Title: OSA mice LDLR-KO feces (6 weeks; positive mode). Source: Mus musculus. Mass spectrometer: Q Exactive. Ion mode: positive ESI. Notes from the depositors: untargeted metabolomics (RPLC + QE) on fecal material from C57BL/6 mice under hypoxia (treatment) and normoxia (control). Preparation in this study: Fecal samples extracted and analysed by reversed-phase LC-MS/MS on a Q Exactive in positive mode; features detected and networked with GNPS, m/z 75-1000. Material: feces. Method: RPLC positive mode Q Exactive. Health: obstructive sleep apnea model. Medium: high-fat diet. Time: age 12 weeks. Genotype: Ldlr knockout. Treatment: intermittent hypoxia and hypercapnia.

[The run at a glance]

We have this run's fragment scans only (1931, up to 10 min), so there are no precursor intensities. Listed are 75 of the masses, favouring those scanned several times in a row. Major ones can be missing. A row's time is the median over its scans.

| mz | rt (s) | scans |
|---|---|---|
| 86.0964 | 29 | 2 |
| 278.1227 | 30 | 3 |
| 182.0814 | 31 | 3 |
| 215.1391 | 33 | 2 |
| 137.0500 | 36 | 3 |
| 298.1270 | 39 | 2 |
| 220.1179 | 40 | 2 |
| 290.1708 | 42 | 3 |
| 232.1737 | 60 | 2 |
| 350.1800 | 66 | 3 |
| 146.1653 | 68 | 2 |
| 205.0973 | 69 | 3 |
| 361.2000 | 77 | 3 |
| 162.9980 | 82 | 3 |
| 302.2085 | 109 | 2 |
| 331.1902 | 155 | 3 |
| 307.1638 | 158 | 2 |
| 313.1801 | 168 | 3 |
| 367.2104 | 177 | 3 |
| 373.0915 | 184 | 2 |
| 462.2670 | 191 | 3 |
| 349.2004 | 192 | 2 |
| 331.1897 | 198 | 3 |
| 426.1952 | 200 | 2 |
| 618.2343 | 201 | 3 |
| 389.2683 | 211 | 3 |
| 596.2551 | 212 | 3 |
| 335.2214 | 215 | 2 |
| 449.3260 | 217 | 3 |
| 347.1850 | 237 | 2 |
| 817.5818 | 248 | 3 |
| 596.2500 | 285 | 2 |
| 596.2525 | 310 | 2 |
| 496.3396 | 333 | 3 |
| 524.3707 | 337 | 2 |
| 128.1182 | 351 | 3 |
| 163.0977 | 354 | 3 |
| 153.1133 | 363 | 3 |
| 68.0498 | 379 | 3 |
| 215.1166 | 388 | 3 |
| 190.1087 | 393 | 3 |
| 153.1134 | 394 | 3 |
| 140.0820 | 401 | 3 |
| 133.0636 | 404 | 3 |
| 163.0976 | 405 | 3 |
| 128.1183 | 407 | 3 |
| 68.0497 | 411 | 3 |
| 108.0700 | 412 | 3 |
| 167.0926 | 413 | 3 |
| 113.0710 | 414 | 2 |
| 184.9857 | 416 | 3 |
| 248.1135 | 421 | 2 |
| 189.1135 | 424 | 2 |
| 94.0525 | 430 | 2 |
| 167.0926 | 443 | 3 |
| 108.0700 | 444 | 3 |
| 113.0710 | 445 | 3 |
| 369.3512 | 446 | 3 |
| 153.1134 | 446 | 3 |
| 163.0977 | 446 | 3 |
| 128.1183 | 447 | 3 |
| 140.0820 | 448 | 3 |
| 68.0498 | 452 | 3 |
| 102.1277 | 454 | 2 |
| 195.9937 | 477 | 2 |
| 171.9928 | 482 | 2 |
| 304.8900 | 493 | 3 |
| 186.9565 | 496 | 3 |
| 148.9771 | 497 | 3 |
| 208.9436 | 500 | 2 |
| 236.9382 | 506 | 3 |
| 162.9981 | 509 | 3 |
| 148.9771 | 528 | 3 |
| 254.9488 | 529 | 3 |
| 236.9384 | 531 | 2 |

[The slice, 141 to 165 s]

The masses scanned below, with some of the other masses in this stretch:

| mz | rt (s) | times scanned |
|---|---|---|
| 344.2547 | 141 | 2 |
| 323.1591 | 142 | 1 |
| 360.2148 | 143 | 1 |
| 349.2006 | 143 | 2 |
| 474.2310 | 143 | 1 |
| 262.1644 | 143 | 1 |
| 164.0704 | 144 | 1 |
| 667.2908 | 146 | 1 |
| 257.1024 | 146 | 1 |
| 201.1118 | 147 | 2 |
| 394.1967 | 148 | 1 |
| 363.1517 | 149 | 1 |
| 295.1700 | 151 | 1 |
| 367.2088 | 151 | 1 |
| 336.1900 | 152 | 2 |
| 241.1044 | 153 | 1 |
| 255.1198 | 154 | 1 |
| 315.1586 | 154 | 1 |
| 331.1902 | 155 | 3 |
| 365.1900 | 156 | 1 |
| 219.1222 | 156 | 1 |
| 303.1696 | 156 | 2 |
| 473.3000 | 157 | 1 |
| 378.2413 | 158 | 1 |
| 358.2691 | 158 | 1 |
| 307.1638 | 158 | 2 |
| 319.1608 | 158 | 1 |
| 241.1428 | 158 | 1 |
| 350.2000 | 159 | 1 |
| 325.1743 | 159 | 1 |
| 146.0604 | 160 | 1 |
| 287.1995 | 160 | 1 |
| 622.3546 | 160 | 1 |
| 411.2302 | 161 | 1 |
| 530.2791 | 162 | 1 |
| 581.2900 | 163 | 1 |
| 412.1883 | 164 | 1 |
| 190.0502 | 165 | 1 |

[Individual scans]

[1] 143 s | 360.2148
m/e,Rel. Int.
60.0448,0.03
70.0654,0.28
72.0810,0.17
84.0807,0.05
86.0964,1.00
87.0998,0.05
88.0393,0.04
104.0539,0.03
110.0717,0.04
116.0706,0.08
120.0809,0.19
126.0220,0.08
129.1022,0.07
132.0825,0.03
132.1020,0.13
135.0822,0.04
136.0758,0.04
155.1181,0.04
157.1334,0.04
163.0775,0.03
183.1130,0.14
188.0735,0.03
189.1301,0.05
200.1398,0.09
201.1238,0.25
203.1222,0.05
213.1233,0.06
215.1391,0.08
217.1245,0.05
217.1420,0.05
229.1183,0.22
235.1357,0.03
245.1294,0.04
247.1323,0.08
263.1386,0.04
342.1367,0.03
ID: [M+H]+ of C16H29N3O6; a weak lead is Leu-Asp-Ile, CCC(C)C(NC(=O)C(CC(=O)O)NC(=O)C(N)CC(C)C)C(=O)O or something close to it.
Peaks: 70.0654: C4H8N+ | 72.0810: C4H10N+ | 84.0807: C5H10N+ | 86.0964: C5H12N+ | 110.0717: C5H8N3+ | 116.0706: C5H10NO2+ | 120.0809: C8H10N+ | 129.1022: C6H13N2O+ | 132.1020: C6H14NO2+ | 136.0758: C8H10NO+ | 157.1334: C8H17N2O+ | 183.1130: C9H15N2O2+ | 200.1398: C9H18N3O2+ | 201.1238: C9H17N2O3+ | 213.1233: C10H17N2O3+ | 215.1391: C10H19N2O3+ | 229.1183: C10H17N2O4+ | 245.1294: C14H17N2O2+ | 247.1323: C15H19O3+

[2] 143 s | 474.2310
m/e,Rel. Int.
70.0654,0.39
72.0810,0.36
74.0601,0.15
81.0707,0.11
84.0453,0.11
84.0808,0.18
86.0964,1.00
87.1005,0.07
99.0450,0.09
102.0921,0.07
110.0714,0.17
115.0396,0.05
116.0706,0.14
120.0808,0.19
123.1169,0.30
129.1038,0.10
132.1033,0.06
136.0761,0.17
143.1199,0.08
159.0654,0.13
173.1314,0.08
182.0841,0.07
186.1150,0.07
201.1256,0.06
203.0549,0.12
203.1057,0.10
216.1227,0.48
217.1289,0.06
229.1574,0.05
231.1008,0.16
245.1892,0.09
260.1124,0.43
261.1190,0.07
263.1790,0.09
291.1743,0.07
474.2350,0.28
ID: Small ions: 123.1169 C9H15+, 120.0808 C8H10N+, 116.0706 C5H10NO2+, 115.0396 C5H7O3+, 102.0921 C5H12NO+, 99.0450 C5H7O2+, 86.0964 C5H12N+, 84.0808 C5H10N+, 84.0453 C4H6NO+, 81.0707 C6H9+, 74.0601 C3H8NO+, 72.0810 C4H10N+, 70.0654 C4H8N+. Commonly read as 120.0808 (phenylalanine immonium), 86.0964 (leucine or isoleucine immonium), 84.0808 (lysine or pipecolate immonium), though other structures fit. Formula candidates: C22H36NO10+ 0.20.

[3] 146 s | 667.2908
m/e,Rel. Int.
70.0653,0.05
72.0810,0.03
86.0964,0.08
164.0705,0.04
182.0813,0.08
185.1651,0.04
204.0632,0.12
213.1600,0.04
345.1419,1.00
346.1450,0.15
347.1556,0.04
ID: Tentative composition C32H44N4NaO10+.
Peaks: 70.0653: C4H8N+ | 86.0964: C5H12N+ | 164.0705: C9H10NO2+ | 182.0813: C9H12NO3+ | 204.0632: C9H11NNaO3+

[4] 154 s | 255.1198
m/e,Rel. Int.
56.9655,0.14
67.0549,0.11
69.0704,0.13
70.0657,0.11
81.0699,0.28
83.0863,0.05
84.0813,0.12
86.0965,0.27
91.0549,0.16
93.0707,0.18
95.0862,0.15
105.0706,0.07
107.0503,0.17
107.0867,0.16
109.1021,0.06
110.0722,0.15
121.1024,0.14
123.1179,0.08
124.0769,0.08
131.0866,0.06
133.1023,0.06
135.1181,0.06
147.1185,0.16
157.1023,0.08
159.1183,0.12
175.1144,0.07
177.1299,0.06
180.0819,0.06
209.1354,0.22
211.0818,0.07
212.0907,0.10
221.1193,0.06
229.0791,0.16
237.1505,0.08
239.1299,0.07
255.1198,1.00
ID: Small ions: 157.1023 C12H13+, 131.0866 C10H11+, 123.1179 C9H15+, 109.1021 C8H13+, 105.0706 C8H9+, 95.0862 C7H11+, 93.0707 C7H9+, 91.0549 C7H7+, 86.0965 C5H12N+, 83.0863 C6H11+, 81.0699 C6H9+, 69.0704 C5H9+, 67.0549 C5H7+. Commonly read as 91.0549 (benzyl or tropylium), 86.0965 (leucine or isoleucine immonium), though other structures fit.

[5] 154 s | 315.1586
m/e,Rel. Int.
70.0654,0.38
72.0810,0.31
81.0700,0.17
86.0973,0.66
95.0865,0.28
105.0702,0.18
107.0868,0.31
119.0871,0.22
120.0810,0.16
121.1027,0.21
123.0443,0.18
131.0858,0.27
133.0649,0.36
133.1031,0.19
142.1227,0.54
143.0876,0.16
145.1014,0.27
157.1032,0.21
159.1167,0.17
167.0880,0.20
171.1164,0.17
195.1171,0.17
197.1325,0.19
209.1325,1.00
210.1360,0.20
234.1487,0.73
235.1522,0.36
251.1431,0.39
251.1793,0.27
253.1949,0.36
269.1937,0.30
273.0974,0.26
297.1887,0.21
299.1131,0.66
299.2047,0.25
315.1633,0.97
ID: Neutral losses: CH2O2 + H2O to 251.1431. Small ions: 171.1164 C13H15+, 159.1167 C12H15+, 145.1014 C11H13+, 131.0858 C10H11+, 120.0810 C8H10N+, 105.0702 C8H9+, 95.0865 C7H11+, 86.0973 C5H12N+, 81.0700 C6H9+, 72.0810 C4H10N+, 70.0654 C4H8N+. Commonly read as 120.0810 (phenylalanine immonium), 86.0973 (leucine or isoleucine immonium), 70.0654 (proline immonium), though other structures fit.

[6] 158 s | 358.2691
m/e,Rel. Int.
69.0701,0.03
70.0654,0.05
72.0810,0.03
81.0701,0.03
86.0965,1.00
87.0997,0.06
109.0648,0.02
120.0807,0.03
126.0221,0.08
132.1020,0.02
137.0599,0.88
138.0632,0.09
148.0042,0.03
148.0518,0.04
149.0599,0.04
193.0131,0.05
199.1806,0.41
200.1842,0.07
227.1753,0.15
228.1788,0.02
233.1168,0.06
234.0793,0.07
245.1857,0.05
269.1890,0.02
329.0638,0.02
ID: C18H36N3O4+; most likely C18H35N3O4 as [M+H]+. No structure assigned.
Structure candidates for C18H35N3O4 [M+H]+, most likely first: 0.12 Leu-leu-leu, CC(C)CC(N)C(=O)NC(CC(C)C)C(=O)NC(CC(C)C)C(=O)O | 0.05 Leu-Leu-Ile, CCC(C)C(NC(=O)C(CC(C)C)NC(=O)C(N)CC(C)C)C(=O)O | 0.04 Ile-Ile-Ile, CCC(C)C(N)C(=O)NC(C(=O)NC(C(=O)O)C(C)CC)C(C)CC | 0.04 Leu-Ile-Leu, CCC(C)C(NC(=O)C(N)CC(C)C)C(=O)NC(CC(C)C)C(=O)O | 0.03 Ile-Ile-Leu, CCC(C)C(N)C(=O)NC(C(=O)NC(CC(C)C)C(=O)O)C(C)CC | 0.72 none of these
Peaks: 70.0654: C4H8N+ | 86.0965: C5H12N+ | 137.0599: C8H9O2+ | 199.1806: C11H23N2O+ | 227.1753: C12H23N2O2+ | 245.1857: C12H25N2O3+

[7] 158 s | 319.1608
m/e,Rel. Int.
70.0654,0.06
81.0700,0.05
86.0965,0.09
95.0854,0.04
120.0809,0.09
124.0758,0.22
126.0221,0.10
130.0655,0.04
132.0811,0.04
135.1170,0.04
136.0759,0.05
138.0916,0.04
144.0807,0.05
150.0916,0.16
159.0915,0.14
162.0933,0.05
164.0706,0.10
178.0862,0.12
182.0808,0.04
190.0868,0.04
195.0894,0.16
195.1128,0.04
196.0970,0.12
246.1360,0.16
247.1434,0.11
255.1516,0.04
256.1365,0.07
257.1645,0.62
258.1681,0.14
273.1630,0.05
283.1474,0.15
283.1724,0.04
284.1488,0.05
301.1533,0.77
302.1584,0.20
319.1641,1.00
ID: Small ions: 159.0915 C10H11N2+, 144.0807 C10H10N+, 120.0809 C8H10N+, 86.0965 C5H12N+, 81.0700 C6H9+, 70.0654 C4H8N+. Commonly read as 159.0915 (tryptophan immonium), though other structures fit.

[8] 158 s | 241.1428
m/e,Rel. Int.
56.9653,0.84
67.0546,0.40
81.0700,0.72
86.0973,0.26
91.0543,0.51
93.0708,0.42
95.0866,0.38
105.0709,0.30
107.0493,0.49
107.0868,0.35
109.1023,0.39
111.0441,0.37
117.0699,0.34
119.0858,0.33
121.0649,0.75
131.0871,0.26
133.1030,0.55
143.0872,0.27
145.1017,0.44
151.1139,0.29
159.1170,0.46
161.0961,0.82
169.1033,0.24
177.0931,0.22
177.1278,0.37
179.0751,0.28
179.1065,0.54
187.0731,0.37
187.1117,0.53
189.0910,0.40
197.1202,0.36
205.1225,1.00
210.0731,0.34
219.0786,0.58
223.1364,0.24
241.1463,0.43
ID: Neutral losses: 2 H2O to 205.1225, 3 H2O to 187.1117, CH2O2 + H2O to 177.1278. Small ions: 119.0858 C9H11+, 109.1023 C8H13+, 107.0868 C8H11+, 105.0709 C8H9+, 95.0866 C7H11+, 93.0708 C7H9+, 91.0543 C7H7+, 86.0973 C5H12N+, 81.0700 C6H9+, 67.0546 C5H7+. Commonly read as 91.0543 (benzyl or tropylium), 86.0973 (leucine or isoleucine immonium), though other structures fit.

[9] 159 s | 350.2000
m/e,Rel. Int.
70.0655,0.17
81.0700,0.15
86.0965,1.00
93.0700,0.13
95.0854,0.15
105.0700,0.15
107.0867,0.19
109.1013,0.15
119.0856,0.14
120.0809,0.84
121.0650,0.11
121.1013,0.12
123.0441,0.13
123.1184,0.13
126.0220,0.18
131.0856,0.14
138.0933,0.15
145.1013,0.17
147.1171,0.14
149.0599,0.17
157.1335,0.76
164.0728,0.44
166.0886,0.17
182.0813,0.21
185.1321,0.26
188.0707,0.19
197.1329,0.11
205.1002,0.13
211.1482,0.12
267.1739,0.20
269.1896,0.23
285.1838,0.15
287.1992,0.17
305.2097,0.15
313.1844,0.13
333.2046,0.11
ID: Small ions: 147.1171 C11H15+, 145.1013 C11H13+, 131.0856 C10H11+, 121.1013 C9H13+, 120.0809 C8H10N+, 119.0856 C9H11+, 109.1013 C8H13+, 107.0867 C8H11+, 105.0700 C8H9+, 95.0854 C7H11+, 93.0700 C7H9+, 86.0965 C5H12N+, 81.0700 C6H9+, 70.0655 C4H8N+. Commonly read as 120.0809 (phenylalanine immonium), 86.0965 (leucine or isoleucine immonium), 70.0655 (proline immonium), though other structures fit.

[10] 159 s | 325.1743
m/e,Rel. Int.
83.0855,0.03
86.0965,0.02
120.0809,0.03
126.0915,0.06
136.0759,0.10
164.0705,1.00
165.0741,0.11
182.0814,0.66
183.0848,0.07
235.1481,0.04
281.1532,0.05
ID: Tentative composition C16H25N2O5+. The call may need more than this one scan.
Peaks: 126.0915: C7H12NO+ | 136.0759: C8H10NO+ | 164.0705: C9H10NO2+ | 182.0814: C9H12NO3+

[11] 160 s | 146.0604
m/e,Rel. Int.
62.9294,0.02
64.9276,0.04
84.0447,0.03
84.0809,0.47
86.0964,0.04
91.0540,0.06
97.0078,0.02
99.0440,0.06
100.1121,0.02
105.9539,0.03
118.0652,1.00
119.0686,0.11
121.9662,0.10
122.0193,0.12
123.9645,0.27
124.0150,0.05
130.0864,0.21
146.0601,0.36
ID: The ion is C9H8NO+.

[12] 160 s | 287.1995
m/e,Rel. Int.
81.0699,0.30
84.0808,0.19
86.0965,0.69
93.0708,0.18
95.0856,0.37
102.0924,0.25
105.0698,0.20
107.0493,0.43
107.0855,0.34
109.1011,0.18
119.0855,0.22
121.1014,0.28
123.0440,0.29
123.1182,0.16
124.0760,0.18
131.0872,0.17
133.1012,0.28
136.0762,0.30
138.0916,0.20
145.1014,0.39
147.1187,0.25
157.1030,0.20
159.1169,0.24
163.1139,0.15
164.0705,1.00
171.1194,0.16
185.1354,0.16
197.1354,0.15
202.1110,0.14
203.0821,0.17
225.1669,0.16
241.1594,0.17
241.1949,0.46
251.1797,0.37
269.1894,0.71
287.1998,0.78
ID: Neutral losses: H2O to 269.1894, 2 H2O to 251.1797, CH2O2 to 241.1949, C2H6O to 241.1594. Small ions: 159.1169 C12H15+, 145.1014 C11H13+, 133.1012 C10H13+, 121.1014 C9H13+, 119.0855 C9H11+, 109.1011 C8H13+, 107.0855 C8H11+, 105.0698 C8H9+, 102.0924 C5H12NO+, 95.0856 C7H11+, 93.0708 C7H9+, 86.0965 C5H12N+, 84.0808 C5H10N+, 81.0699 C6H9+. Commonly read as 86.0965 (leucine or isoleucine immonium), 84.0808 (lysine or pipecolate immonium), though other structures fit.

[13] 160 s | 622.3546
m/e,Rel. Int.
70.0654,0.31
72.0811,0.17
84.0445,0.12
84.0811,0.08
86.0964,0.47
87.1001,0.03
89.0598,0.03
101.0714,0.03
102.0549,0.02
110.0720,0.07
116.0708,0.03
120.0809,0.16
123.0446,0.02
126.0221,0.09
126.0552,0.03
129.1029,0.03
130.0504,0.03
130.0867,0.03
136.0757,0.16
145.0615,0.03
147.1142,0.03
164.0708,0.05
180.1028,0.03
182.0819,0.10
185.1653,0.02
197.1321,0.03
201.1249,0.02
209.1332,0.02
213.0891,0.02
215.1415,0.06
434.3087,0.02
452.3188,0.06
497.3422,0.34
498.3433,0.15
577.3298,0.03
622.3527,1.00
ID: Small ions: 130.0504 C5H8NO3+, 129.1029 C6H13N2O+, 120.0809 C8H10N+, 116.0708 C5H10NO2+, 101.0714 C4H9N2O+, 89.0598 C4H9O2+, 86.0964 C5H12N+, 84.0811 C5H10N+, 84.0445 C4H6NO+, 72.0811 C4H10N+, 70.0654 C4H8N+. Commonly read as 120.0809 (phenylalanine immonium), 86.0964 (leucine or isoleucine immonium), 84.0811 (lysine or pipecolate immonium), though other structures fit.

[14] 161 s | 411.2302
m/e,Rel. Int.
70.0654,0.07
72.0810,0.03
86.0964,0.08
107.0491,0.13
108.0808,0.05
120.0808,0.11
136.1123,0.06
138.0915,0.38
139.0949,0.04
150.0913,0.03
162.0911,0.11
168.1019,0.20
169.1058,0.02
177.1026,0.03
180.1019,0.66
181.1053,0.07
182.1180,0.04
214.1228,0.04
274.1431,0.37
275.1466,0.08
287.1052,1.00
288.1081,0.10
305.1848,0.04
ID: Tentative composition C24H31N2O4+. A better scan would help confirm this.
Peaks: 70.0654: C4H8N+ | 86.0964: C5H12N+ | 107.0491: C7H7O+ | 108.0808: C7H10N+ | 120.0808: C8H10N+ | 136.1123: C9H14N+ | 138.0915: C8H12NO+ | 162.0911: C10H12NO+ | 168.1019: C9H14NO2+ | 180.1019: C10H14NO2+ | 274.1431: C16H20NO3+

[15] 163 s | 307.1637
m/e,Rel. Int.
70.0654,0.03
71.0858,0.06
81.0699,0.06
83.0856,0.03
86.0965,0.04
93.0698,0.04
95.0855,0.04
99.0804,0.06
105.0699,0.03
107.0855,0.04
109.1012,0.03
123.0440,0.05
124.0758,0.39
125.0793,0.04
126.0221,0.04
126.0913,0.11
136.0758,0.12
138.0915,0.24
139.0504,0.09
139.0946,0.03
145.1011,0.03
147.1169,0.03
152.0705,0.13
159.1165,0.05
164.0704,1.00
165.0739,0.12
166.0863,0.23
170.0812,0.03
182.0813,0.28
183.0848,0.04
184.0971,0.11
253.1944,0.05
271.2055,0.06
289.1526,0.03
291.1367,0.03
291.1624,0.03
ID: Tentative composition C16H23N2O4+. A better scan would help confirm this.
Peaks: 71.0858: C5H11+ | 81.0699: C6H9+ | 93.0698: C7H9+ | 95.0855: C7H11+ | 99.0804: C6H11O+ | 123.0440: C7H7O2+ | 124.0758: C7H10NO+ | 126.0913: C7H12NO+ | 136.0758: C8H10NO+ | 138.0915: C8H12NO+ | 139.0504: C6H7N2O2+ | 152.0705: C8H10NO2+ | 159.1165: C12H15+ | 164.0704: C9H10NO2+ | 166.0863: C9H12NO2+ | 182.0813: C9H12NO3+ | 184.0971: C9H14NO3+

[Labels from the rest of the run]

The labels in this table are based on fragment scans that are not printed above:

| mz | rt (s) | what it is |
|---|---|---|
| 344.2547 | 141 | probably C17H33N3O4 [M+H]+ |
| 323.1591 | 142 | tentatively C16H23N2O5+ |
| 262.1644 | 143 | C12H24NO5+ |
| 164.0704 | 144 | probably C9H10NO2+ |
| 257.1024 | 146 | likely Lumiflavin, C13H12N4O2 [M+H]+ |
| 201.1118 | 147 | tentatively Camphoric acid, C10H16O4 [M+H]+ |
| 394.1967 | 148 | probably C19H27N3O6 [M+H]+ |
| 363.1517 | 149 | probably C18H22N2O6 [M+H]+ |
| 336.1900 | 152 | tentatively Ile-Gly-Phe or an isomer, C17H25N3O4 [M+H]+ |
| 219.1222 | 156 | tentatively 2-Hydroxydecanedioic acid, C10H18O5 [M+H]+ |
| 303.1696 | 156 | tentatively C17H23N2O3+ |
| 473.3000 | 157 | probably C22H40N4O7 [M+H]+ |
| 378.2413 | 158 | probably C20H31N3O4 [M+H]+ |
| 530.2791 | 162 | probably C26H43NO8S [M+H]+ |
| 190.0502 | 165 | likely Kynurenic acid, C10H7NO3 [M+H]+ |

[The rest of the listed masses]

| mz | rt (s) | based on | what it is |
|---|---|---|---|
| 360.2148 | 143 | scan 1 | tentatively Leu-Asp-Ile or an isomer, C16H29N3O6 [M+H]+ |
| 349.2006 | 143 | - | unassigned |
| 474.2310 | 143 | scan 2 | unassigned |
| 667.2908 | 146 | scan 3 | tentatively C32H44N4NaO10+ |
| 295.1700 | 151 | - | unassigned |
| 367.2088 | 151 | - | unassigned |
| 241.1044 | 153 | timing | probably [M+Na]+ of the molecule that gives 219.1222 (tentatively 2-Hydroxydecanedioic acid) |
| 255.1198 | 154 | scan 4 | unassigned |
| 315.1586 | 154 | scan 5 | unassigned |
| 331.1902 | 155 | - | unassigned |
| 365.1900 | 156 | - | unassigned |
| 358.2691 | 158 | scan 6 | probably C18H35N3O4 [M+H]+ |
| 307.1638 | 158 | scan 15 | tentatively C16H23N2O4+ |
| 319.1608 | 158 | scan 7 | unassigned |
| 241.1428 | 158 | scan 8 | unassigned |
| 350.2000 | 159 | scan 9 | unassigned |
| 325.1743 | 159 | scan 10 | tentatively C16H25N2O5+ |
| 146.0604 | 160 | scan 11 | probably C9H8NO+ |
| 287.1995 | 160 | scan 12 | unassigned |
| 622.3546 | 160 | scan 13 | unassigned |
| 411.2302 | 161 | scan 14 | tentatively C24H31N2O4+ |
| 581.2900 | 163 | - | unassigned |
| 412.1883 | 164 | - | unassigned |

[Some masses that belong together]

- At 156 s, 2 masses probably come from one molecule, tentatively 2-Hydroxydecanedioic acid (C10H18O5): 219.1222 [M+H]+ and 241.1044 [M+Na]+.